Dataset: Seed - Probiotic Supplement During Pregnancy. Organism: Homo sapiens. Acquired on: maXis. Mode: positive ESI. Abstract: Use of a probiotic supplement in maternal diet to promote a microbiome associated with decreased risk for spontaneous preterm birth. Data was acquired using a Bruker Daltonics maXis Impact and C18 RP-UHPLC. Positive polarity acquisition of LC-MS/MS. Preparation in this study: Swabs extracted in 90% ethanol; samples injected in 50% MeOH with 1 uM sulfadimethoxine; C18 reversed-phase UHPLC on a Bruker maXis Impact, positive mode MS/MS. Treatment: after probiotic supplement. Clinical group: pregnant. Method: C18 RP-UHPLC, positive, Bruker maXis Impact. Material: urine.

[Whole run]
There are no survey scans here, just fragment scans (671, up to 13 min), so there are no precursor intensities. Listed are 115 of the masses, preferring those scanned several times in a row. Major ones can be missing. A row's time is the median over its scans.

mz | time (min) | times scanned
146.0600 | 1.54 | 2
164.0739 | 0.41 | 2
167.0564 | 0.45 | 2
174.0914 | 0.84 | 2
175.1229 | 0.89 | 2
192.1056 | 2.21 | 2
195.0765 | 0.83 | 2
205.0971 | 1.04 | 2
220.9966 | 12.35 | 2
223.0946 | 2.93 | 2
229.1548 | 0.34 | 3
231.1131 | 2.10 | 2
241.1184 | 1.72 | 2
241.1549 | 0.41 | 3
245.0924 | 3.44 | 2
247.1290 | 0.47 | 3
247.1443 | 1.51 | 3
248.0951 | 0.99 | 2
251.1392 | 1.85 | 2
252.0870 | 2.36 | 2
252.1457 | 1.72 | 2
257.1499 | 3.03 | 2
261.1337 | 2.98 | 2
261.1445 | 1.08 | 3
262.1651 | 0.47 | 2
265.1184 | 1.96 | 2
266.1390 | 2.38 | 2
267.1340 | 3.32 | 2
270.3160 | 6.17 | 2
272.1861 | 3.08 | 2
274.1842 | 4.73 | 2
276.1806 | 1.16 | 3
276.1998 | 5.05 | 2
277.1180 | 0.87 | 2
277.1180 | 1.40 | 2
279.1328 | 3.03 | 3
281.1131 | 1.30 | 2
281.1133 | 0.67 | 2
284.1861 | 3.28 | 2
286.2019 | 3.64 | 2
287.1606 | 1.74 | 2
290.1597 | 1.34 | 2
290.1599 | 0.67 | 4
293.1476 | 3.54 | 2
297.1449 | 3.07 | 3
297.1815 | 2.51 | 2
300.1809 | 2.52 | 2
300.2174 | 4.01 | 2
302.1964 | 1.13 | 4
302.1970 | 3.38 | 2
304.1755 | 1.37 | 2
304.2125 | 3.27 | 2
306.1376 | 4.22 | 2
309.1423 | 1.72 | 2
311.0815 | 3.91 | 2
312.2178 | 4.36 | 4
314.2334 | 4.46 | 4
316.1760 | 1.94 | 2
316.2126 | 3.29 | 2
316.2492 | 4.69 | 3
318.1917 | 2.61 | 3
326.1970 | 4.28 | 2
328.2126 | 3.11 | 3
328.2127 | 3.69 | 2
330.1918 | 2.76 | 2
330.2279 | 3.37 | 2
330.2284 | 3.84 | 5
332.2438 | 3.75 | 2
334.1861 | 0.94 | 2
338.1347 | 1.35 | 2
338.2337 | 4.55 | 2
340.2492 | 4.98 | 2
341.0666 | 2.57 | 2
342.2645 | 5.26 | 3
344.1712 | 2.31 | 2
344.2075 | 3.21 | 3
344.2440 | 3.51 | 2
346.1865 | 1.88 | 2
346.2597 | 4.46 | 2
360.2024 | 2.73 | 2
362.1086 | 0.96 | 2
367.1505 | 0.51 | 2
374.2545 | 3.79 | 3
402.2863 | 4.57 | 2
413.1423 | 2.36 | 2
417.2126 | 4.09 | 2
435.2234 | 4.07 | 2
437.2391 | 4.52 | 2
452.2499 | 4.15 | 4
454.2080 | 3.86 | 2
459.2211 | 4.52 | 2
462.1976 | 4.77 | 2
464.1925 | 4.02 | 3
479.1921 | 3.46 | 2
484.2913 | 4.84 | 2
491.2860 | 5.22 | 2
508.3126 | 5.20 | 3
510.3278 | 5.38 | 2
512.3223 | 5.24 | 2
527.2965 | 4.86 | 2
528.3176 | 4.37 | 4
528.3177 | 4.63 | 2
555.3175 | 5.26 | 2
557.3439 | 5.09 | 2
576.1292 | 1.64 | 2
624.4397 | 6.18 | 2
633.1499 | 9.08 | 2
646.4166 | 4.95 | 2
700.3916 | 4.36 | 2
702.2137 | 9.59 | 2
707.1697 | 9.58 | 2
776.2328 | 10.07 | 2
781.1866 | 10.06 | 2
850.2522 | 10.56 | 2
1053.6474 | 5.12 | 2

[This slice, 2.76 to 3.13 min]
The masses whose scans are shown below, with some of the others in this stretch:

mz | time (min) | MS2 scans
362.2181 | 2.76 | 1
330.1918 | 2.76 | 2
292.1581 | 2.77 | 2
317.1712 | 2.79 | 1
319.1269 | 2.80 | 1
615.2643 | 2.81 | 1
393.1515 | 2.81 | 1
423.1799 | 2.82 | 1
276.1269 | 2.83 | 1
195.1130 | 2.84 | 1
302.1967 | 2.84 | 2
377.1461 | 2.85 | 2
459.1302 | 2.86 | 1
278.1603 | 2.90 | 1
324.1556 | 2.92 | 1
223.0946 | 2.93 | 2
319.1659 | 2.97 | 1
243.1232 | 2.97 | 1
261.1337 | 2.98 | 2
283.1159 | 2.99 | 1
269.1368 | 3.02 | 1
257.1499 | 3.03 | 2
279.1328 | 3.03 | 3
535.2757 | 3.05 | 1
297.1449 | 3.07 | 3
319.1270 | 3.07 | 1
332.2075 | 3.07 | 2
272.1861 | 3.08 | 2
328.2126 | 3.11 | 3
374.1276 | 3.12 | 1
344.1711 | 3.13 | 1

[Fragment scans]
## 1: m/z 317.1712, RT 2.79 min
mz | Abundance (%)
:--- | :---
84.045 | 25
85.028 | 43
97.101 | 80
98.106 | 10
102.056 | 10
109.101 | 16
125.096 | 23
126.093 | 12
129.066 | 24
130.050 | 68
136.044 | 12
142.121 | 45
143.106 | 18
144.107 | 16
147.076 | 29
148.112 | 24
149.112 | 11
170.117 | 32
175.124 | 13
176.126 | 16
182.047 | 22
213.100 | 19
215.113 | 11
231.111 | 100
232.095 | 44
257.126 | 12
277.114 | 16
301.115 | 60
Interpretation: Ion C14H25N2O6+, likely [M+H]+ of C14H24N2O6; structure open. (p = 0.94). Class: Carboxylic acids and derivatives.
Assigned peaks: 257.126 = C12H19NO5+•; 213.100 = C10H15NO4+•; 170.117 = C9H16NO2+; 148.112 = C10H14N+; 147.076 = C5H11N2O3+; 130.050 = C5H8NO3+; 129.066 = C5H9N2O2+; 125.096 = C8H13O+; 109.101 = C8H13+; 102.056 = C4H8NO2+; 97.101 = C7H13+; 85.028 = C4H5O2+; 84.045 = C4H6NO+

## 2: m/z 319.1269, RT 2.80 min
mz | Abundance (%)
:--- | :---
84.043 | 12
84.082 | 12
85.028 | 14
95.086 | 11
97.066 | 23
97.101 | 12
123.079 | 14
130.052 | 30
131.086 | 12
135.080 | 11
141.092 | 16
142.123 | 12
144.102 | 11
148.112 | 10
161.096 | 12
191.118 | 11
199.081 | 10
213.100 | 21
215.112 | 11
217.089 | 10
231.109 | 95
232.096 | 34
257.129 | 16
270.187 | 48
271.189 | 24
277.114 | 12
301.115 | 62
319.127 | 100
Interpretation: Ion formula probably C14H20N2NaO5+. (p = 0.83).
Assigned peaks: 319.127 = C14H20N2NaO5+ (precursor); 232.096 = C13H14NO3+; 213.100 = C11H14N2NaO+; 191.118 = C11H15N2O+; 161.096 = C11H13O+; 148.112 = C10H14N+; 144.102 = C7H14NO2+; 142.123 = C8H16NO+; 135.080 = C9H11O+; 131.086 = C10H11+; 130.052 = C8H6N2+•; 123.079 = C6H12NaO+; 97.101 = C7H13+; 97.066 = C6H9O+; 95.086 = C7H11+; 85.028 = C4H5O2+

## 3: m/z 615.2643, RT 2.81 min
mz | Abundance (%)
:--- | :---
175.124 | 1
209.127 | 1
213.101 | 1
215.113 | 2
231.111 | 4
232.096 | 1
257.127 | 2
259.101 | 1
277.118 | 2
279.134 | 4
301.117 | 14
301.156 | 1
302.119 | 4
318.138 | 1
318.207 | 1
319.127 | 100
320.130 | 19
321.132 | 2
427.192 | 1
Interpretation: Ion formula probably C28H40N4NaO10+. Another ion of the same compound would help confirm this. (p = 0.74).
Assigned peaks: 319.127 = C14H20N2NaO5+; 301.117 = C14H18N2NaO4+

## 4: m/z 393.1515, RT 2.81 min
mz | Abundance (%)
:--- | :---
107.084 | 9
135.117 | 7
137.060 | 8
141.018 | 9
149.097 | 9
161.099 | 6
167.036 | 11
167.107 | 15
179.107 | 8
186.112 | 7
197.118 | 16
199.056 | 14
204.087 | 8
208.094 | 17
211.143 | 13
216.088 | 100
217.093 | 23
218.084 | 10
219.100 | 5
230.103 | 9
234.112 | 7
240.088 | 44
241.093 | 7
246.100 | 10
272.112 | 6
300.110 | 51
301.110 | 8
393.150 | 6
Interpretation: Ion formula probably C16H21N6O6+. (p = 0.55).
Possible structures for C16H20N6O6 [M+H]+ (probability): COC(=O)NC(C(=O)OC)C(O)Cc1c(C)nc2n(C)c3nc[nH]c3c(=O)n12: 33%; not listed: 67%
Assigned peaks: 393.150 = C16H21N6O6+ (precursor); 300.110 = C14H14N5O3+ (C2H7NO3 lost); 240.088 = C12H10N5O+; 216.088 = C10H10N5O+; 211.143 = C9H17N5O+•; 197.118 = C11H17O3+; 186.112 = C9H16NO3+; 179.107 = C11H15O2+; 167.107 = C10H15O2+; 149.097 = C10H13O+; 141.018 = C6H5O4+; 137.060 = C8H9O2+; 135.117 = C10H15+

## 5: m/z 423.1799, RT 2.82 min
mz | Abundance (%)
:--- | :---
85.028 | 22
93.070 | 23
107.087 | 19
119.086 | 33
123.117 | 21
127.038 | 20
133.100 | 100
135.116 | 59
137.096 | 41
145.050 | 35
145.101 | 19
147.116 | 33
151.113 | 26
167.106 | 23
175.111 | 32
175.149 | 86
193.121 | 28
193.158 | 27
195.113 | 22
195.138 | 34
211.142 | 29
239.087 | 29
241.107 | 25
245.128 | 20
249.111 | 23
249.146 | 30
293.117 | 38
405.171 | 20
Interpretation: [M+H]+ of C17H30N2O8S; best candidate, uncertain: CC(C)(CO)C(O)C(=O)NCCC(=O)NCCSC(=O)CC(O)CCC(=O)O. A better scan would help confirm this. (p = 0.60).
Possible structures for C17H30N2O8S [M+H]+ (probability): CC(C)(CO)C(O)C(=O)NCCC(=O)NCCSC(=O)CC(O)CCC(=O)O: 60%; not listed: 40%
Assigned peaks: 293.117 = C11H21N2O5S+; 249.146 = C10H21N2O5+; 245.128 = C14H17N2O2+; 241.107 = C12H17O5+; 239.087 = C7H15N2O7+; 195.138 = C12H19O2+; 195.113 = C10H15N2O2+; 193.158 = C13H21O+; 175.149 = C13H19+; 167.106 = C10H15O2+; 147.116 = C11H15+; 145.101 = C11H13+; 145.050 = C6H9O4+; 137.096 = C9H13O+; 133.100 = C10H13+; 123.117 = C9H15+; 119.086 = C9H11+; 93.070 = C7H9+; 85.028 = C4H5O2+

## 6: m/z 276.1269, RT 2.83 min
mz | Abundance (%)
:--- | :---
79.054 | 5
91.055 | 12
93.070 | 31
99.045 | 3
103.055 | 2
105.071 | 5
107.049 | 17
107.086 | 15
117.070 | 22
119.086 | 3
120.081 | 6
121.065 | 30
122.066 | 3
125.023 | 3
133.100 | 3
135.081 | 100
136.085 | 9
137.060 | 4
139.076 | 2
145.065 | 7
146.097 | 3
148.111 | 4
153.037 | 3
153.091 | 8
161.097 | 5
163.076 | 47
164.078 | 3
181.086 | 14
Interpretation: Ion formula probably C12H22NO4S+. (p = 0.66).
Assigned peaks: 181.086 = C10H13O3+; 163.076 = C10H11O2+; 161.097 = C11H13O+; 153.091 = C9H13O2+; 145.065 = C10H9O+; 135.081 = C9H11O+; 121.065 = C8H9O+; 117.070 = C9H9+; 107.086 = C8H11+; 107.049 = C7H7O+; 105.071 = C8H9+; 93.070 = C7H9+; 91.055 = C7H7+; 79.054 = C6H7+

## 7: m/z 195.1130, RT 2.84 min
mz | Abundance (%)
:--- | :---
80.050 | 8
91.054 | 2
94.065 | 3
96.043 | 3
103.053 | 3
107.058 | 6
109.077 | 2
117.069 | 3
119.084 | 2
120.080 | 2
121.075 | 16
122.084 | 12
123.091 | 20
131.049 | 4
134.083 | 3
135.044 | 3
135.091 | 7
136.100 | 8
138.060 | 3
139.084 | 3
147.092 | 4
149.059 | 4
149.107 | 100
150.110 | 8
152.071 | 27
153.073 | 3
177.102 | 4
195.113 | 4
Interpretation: Ion C10H15N2O2+, likely [M+H]+ of C10H14N2O2; structure open. (p = 0.92). Class: Diazines.
Possible structures for C10H14N2O2 [M+H]+ (probability): 4-(5,6-dimethylpyrazin-2-yl)butanoic acid, Cc1ncc(CCCC(=O)O)nc1C: 10%; Cc1cnc(C)c(CCCC(=O)O)n1 (in silico): 7%; Cc1cnc(CCCC(=O)O)c(C)n1 (in silico): 4%; not listed: 79%
Assigned peaks: 195.113 = C10H15N2O2+ (precursor); 177.102 = C10H13N2O+ (H2O lost); 152.071 = C8H10NO2+ (C2H5N lost); 149.107 = C9H13N2+ (CH2O2 lost); 135.091 = C8H11N2+ (C2H4O2 lost); 123.091 = C7H11N2+ (C3H4O2 lost); 122.084 = C7H10N2+•; 121.075 = C7H9N2+ (C3H6O2 lost); 80.050 = C5H6N+

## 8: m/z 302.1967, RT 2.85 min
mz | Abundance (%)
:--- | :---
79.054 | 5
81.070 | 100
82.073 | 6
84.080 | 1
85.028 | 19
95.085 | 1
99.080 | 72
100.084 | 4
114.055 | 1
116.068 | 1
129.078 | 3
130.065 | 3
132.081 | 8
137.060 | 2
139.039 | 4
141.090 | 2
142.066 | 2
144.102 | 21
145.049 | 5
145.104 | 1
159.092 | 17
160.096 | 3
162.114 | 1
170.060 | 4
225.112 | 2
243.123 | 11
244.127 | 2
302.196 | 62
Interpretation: Ion C15H28NO5+, likely [M+H]+ of C15H27NO5; structure open. (p = 0.72).
Assigned peaks: 302.196 = C15H28NO5+ (precursor); 243.123 = C12H19O5+ (C3H9N lost); 145.049 = C6H9O4+; 144.102 = C7H14NO2+; 132.081 = C9H10N+; 99.080 = C6H11O+; 85.028 = C4H5O2+; 81.070 = C6H9+; 79.054 = C6H7+

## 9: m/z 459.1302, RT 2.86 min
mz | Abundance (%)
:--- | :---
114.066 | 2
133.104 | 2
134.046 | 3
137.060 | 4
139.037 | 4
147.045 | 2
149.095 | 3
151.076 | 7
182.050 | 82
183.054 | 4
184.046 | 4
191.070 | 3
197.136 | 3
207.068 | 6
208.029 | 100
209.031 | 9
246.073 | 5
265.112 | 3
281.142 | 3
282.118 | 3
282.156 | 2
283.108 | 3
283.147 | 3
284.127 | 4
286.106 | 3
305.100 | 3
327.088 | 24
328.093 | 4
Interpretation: Likely CSc1nc(NC(=O)NC(C(=O)O)C(C)O)c2ncn(C3OC(CO)C(O)C3O)c2n1 (C16H22N6O8S, [M+H]+). (p = 0.71). Class: Purine nucleosides.
Possible structures for C16H22N6O8S [M+H]+ (probability): CSc1nc(NC(=O)NC(C(=O)O)C(C)O)c2ncn(C3OC(CO)C(O)C3O)c2n1: 71%; not listed: 29%
Assigned peaks: 327.088 = C11H15N6O4S+ (*n1cnc2c(NC(=O)NC(C(=O)O)C(C)O)nc(SC)nc21); 208.029 = C7H6N5OS+; 182.050 = C6H8N5S+

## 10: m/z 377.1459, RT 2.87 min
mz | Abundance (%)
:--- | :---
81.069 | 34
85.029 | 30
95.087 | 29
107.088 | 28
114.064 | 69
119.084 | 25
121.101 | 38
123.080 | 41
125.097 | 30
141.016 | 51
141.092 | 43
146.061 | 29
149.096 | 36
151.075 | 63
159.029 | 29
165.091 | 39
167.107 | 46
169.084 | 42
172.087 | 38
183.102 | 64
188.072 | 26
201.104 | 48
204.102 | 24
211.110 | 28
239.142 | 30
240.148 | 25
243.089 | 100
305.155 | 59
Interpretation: [M+H]+ of C17H20N4O6; best candidate, uncertain: Riboflavin, Cc1cc2nc3c(=O)[nH]c(=O)nc-3n(CC(O)C(O)C(O)CO)c2cc1C. (p = 0.58). Class: Pteridines and derivatives.
Possible structures for C17H20N4O6 [M+H]+ (probability): Riboflavin, Cc1cc2nc3c(=O)[nH]c(=O)nc-3n(CC(O)C(O)C(O)CO)c2cc1C: 58%; not listed: 42%
Assigned peaks: 243.089 = C14H13NO3+•; 239.142 = C15H17N3+•; 211.110 = C13H13N3+•; 204.102 = C12H14NO2+; 183.102 = C10H15O3+; 172.087 = C10H10N3+; 169.084 = C7H11N3O2+•; 167.107 = C10H15O2+; 165.091 = C10H13O2+; 151.075 = C9H11O2+; 149.096 = C10H13O+; 141.092 = C8H13O2+; 141.016 = C4H3N3O3+•; 123.080 = C8H11O+; 121.101 = C9H13+; 85.029 = C4H5O2+; 81.069 = C6H9+

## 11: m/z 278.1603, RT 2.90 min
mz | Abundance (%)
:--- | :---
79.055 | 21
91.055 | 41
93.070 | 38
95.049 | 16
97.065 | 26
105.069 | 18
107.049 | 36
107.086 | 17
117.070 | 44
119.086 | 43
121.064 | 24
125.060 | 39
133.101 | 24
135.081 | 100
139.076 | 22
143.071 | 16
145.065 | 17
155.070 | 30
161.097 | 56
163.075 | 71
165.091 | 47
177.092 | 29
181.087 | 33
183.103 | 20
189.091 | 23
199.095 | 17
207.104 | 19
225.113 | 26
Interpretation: Ion formula probably C12H24NO6+. Another ion of the same compound would help confirm this. (p = 0.76).
Assigned peaks: 189.091 = C12H13O2+; 177.092 = C11H13O2+; 165.091 = C10H13O2+; 163.075 = C10H11O2+; 161.097 = C11H13O+; 145.065 = C10H9O+; 143.071 = C7H11O3+; 139.076 = C8H11O2+; 135.081 = C9H11O+; 133.101 = C10H13+; 125.060 = C7H9O2+; 121.064 = C8H9O+; 119.086 = C9H11+; 117.070 = C9H9+; 107.086 = C8H11+; 107.049 = C7H7O+; 105.069 = C8H9+; 97.065 = C6H9O+; 95.049 = C6H7O+; 93.070 = C7H9+; 91.055 = C7H7+; 79.055 = C6H7+

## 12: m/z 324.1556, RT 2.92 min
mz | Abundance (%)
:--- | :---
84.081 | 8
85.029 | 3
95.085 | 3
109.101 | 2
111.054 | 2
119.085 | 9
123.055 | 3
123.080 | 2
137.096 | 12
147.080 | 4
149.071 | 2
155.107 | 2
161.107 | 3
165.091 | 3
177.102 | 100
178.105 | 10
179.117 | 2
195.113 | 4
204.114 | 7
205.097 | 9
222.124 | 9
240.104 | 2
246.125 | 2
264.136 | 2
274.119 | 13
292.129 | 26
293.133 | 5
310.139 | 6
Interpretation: Ion formula probably C15H22N3O5+. A better scan would help confirm this. (p = 0.79).
Assigned peaks: 310.139 = C14H20N3O5+ (CH2 lost); 292.129 = C14H18N3O4+ (CH4O lost); 274.119 = C14H16N3O3+; 222.124 = C11H16N3O2+; 205.097 = C11H13N2O2+; 204.114 = C11H14N3O+; 177.102 = C10H13N2O+; 147.080 = C10H11O+; 137.096 = C9H13O+; 119.085 = C9H11+; 84.081 = C5H10N+

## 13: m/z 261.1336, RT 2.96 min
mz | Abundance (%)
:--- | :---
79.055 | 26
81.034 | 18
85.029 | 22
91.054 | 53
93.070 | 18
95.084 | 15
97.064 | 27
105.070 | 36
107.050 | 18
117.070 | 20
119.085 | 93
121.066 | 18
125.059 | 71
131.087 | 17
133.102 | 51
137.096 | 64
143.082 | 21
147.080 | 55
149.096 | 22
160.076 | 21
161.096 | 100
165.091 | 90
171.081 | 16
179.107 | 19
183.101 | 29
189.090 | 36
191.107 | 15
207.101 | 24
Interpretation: Ion C12H21O6+, likely [M+H]+ of C12H20O6; structure open. (p = 0.96).
Assigned peaks: 207.101 = C12H15O3+ (3 H2O lost); 183.101 = C10H15O3+ (C2H6O3 lost); 179.107 = C11H15O2+; 171.081 = C12H11O+; 165.091 = C10H13O2+; 161.096 = C11H13O+; 149.096 = C10H13O+; 147.080 = C10H11O+; 137.096 = C9H13O+; 133.102 = C10H13+; 125.059 = C7H9O2+; 121.066 = C8H9O+; 119.085 = C9H11+; 117.070 = C9H9+; 107.050 = C7H7O+; 105.070 = C8H9+; 97.064 = C6H9O+; 93.070 = C7H9+; 91.054 = C7H7+; 85.029 = C4H5O2+; 81.034 = C5H5O+; 79.055 = C6H7+

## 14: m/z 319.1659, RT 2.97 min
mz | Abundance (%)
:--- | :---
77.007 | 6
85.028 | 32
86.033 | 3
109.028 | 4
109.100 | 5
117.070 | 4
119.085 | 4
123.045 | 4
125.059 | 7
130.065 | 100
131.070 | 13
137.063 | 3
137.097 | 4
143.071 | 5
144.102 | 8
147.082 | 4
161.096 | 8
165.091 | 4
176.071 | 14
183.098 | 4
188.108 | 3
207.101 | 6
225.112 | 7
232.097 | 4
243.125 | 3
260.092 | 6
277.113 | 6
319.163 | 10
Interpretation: [M+H]+ of C17H22N2O4; best candidate, uncertain: C[N+](C)(C)CC(CC(=O)[O-])OC(=O)Cc1c[nH]c2ccccc12. (p = 0.58).
Possible structures for C17H22N2O4 [M+H]+ (probability): C[N+](C)(C)CC(CC(=O)[O-])OC(=O)Cc1c[nH]c2ccccc12: 58%; not listed: 42%
Assigned peaks: 319.163 = C17H23N2O4+ (precursor); 260.092 = C14H14NO4+ (C3H9N lost); 225.112 = C12H17O4+ (C5H6N2 lost); 207.101 = C12H15O3+; 176.071 = C10H10NO2+; 165.091 = C10H13O2+; 161.096 = C11H13O+; 144.102 = C7H14NO2+; 143.071 = C7H11O3+; 130.065 = C9H8N+; 125.059 = C7H9O2+; 117.070 = C9H9+; 109.100 = C8H13+; 85.028 = C4H5O2+

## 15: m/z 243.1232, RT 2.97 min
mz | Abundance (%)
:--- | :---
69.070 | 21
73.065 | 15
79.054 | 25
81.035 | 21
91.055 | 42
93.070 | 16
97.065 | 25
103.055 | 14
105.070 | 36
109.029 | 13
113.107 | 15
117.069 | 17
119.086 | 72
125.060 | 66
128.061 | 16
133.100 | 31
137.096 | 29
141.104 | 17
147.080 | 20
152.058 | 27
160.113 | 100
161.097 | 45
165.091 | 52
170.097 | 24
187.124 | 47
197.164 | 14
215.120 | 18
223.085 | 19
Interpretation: Ion C12H19O5+, likely [M+H]+ of C12H18O5; structure open. (p = 0.90).
Assigned peaks: 165.091 = C10H13O2+ (C2H6O3 lost); 161.097 = C11H13O+; 147.080 = C10H11O+; 137.096 = C9H13O+; 128.061 = C10H8+•; 125.060 = C7H9O2+; 119.086 = C9H11+; 117.069 = C9H9+; 109.029 = C6H5O2+; 105.070 = C8H9+; 97.065 = C6H9O+; 93.070 = C7H9+; 91.055 = C7H7+; 79.054 = C6H7+; 73.065 = C4H9O+; 69.070 = C5H9+

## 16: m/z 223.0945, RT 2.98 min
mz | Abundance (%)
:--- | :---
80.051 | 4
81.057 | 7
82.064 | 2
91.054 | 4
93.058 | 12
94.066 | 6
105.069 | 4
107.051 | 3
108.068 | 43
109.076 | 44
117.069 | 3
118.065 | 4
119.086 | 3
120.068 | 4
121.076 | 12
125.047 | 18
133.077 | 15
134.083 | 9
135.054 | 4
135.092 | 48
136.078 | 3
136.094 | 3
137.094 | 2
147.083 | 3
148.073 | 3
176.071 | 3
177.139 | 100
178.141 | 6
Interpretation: Fragments with one fitting formula: 133.077 C8H9N2+, 121.076 C7H9N2+, 94.066 C6H8N+. No confident formula. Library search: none.

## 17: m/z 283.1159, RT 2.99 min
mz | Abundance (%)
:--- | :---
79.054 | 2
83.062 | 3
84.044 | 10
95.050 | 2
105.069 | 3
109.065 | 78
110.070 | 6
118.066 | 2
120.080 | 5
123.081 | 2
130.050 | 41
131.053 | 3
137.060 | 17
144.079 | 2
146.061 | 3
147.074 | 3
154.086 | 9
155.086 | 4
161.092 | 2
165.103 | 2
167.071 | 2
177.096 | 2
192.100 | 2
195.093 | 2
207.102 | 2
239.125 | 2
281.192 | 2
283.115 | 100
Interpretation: Appears at about the same time as scan 13, and together they fit one molecule, C12H20O6, as [M+H]+ there and [M+Na]+ here. The ion is then C12H20NaO6+.
Assigned peaks: 283.115 = C12H20NaO6+ (precursor); 137.060 = C8H9O2+; 109.065 = C7H9O+

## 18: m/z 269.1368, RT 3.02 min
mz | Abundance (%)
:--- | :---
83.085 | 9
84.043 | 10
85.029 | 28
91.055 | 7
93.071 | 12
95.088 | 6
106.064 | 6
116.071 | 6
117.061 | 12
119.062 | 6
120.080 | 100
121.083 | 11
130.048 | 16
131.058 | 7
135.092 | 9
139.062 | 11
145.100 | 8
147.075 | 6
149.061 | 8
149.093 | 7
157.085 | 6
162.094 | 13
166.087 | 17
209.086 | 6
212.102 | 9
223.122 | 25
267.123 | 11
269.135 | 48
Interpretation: Fragments with one fitting formula: 120.080 C8H10N+, 116.071 C5H10NO2+, 91.055 C7H7+, 85.029 C4H5O2+, 83.085 C6H11+. Commonly read as 120.080 (phenylalanine immonium), though other structures fit. No confident formula. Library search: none.

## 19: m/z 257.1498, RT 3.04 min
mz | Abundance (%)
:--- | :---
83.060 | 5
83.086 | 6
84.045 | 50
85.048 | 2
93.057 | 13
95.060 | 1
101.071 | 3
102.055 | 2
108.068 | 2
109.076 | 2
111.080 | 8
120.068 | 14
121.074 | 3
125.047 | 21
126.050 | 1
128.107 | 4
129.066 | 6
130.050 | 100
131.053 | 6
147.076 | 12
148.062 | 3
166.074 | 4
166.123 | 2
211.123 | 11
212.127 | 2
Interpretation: Ion formula probably C12H21N2O4+. (p = 0.60).
Possible structures for C12H20N2O4 [M+H]+ (probability): 5-amino-2-(hept-2-enoylamino)-5-oxopentanoic acid, CCCCC=CC(=O)NC(CCC(N)=O)C(=O)O (in silico): 11%; N(2)-[(2E)-3-methylhex-2-enoyl]-glutamine, CCCC(C)=CC(=O)NC(CCC(N)=O)C(=O)O: 4%; not listed: 85%
Assigned peaks: 147.076 = C5H11N2O3+; 130.050 = C5H8NO3+; 129.066 = C5H9N2O2+; 128.107 = C7H14NO+; 125.047 = C6H7NO2+•; 120.068 = C7H8N2+•; 111.080 = C7H11O+; 93.057 = C6H7N+•; 84.045 = C4H6NO+; 83.086 = C6H11+; 83.060 = C4H7N2+

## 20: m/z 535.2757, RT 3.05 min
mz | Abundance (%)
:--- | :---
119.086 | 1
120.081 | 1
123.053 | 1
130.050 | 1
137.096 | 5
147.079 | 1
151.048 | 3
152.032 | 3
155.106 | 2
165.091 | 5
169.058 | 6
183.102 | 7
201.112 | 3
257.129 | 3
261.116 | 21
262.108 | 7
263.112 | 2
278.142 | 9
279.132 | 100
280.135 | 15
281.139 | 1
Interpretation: Ion formula probably C24H40N4NaO8+. (p = 0.80). Class: Carboxylic acids and derivatives.
Assigned peaks: 279.132 = C12H20N2NaO4+; 262.108 = C14H16NO4+; 261.116 = C7H18N4NaO5+; 183.102 = C10H15O3+; 169.058 = C5H10N2NaO3+; 165.091 = C10H13O2+; 137.096 = C9H13O+

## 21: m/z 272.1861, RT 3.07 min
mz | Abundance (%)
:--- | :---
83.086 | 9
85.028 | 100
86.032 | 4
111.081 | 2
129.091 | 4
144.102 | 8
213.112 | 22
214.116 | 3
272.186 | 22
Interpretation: CAR 7:1, C14H25NO4, [M+H]+; acylcarnitine by its class-specific fragments. The chain is known only by its carbons and double bonds.
Assigned peaks: 272.186 = C14H26NO4+ (precursor); 213.112 = C11H17O4+ (C3H9N lost); 144.102 = C7H14NO2+; 129.091 = C7H13O2+; 85.028 = C4H5O2+; 83.086 = C6H11+

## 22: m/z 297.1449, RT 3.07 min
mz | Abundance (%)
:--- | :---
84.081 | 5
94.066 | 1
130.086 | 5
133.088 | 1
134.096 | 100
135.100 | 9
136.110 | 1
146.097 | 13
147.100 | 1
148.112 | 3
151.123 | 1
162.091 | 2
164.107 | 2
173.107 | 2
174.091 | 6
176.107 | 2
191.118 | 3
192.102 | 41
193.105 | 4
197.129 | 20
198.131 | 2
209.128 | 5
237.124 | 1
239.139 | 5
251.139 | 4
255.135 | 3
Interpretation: Ion C14H21N2O5+, likely [M+H]+ of C14H20N2O5; structure open. (p = 0.97).
Possible structures for C14H20N2O5 [M+H]+ (probability): CC(=O)NC(CCCCn1cccc1C(=O)CO)C(=O)O (in silico): 11%; CC(=O)NC(CCCCn1c(C=O)ccc1CO)C(=O)O (in silico): 3%; not listed: 86%
Assigned peaks: 251.139 = C13H19N2O3+ (CH2O2 lost); 239.139 = C12H19N2O3+ (C2H2O2 lost); 209.128 = C11H17N2O2+ (C3H4O3 lost); 197.129 = C10H17N2O2+; 192.102 = C11H14NO2+; 174.091 = C11H12NO+; 146.097 = C10H12N+; 134.096 = C9H12N+; 130.086 = C6H12NO2+; 84.081 = C5H10N+

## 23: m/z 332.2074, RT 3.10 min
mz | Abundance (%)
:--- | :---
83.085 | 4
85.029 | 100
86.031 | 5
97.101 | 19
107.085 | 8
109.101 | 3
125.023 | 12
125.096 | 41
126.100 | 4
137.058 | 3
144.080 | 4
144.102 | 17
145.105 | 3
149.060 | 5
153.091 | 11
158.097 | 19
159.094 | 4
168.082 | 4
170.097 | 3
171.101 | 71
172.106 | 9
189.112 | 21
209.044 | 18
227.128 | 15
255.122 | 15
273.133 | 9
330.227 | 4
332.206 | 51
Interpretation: Lipid: CAR 9:1;O2 (C16H29NO6, [M+H]+).
Assigned peaks: 332.206 = C16H30NO6+ (precursor); 273.133 = C13H21O6+ (C3H9N lost); 255.122 = C13H19O5+; 227.128 = C12H19O4+; 189.112 = C9H17O4+; 171.101 = C9H15O3+; 168.082 = C12H10N+; 158.097 = C11H12N+; 153.091 = C9H13O2+; 149.060 = C9H9O2+; 144.102 = C7H14NO2+; 125.096 = C8H13O+; 125.023 = C6H5O3+; 107.085 = C8H11+; 97.101 = C7H13+; 85.029 = C4H5O2+; 83.085 = C6H11+

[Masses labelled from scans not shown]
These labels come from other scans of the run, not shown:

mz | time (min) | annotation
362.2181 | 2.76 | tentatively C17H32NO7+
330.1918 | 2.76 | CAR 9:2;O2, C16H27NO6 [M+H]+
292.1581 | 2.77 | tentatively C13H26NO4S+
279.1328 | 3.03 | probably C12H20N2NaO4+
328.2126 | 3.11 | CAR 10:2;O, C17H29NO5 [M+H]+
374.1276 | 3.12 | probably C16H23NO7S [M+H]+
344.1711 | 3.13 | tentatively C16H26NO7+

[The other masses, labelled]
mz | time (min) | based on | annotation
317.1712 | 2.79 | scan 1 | probably C14H24N2O6 [M+H]+
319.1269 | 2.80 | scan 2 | tentatively C14H20N2NaO5+
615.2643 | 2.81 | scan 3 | tentatively C28H40N4NaO10+
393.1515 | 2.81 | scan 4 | tentatively C16H21N6O6+
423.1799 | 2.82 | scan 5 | tentatively CC(C)(CO)C(O)C(=O)NCCC(=O)NCCSC(=O)CC(O)CCC(=O)O, C17H30N2O8S [M+H]+
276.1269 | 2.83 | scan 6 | tentatively C12H22NO4S+
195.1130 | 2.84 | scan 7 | probably C10H14N2O2 [M+H]+
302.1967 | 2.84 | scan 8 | probably C15H27NO5 [M+H]+
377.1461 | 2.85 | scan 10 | tentatively Riboflavin, C17H20N4O6 [M+H]+
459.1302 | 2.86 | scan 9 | likely CSc1nc(NC(=O)NC(C(=O)O)C(C)O)c2ncn(C3OC(CO)C(O)C3O)c2n1, C16H22N6O8S [M+H]+
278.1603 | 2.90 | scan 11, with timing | probably [M+NH4]+ of the molecule that gives 261.1337 (C12H20O6)
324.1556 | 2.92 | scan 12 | tentatively C15H22N3O5+
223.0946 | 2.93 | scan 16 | no label
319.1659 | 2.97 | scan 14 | tentatively C[N+](C)(C)CC(CC(=O)[O-])OC(=O)Cc1c[nH]c2ccccc12, C17H22N2O4 [M+H]+
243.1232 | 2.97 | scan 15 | probably C12H18O5 [M+H]+
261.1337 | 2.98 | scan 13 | probably C12H20O6 [M+H]+
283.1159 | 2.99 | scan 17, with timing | probably [M+Na]+ of the molecule that gives 261.1337 (C12H20O6)
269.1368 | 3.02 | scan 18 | no label
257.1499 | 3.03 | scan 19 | tentatively C12H21N2O4+
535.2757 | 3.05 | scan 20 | tentatively C24H40N4NaO8+
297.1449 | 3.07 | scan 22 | probably C14H20N2O5 [M+H]+
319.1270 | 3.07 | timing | probably [M+Na]+ of the molecule that gives 297.1449 (C14H20N2O5)
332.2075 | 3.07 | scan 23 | CAR 9:1;O2, C16H29NO6 [M+H]+
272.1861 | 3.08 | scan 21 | CAR 7:1, C14H25NO4 [M+H]+

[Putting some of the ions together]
- At 2.98 min, 3 masses probably come from one molecule, C12H20O6: 261.1337 [M+H]+, 283.1159 [M+Na]+ and 278.1603 [M+NH4]+.
- At 3.07 min, 2 masses probably come from one molecule, C14H20N2O5: 297.1449 [M+H]+ and 319.1270 [M+Na]+.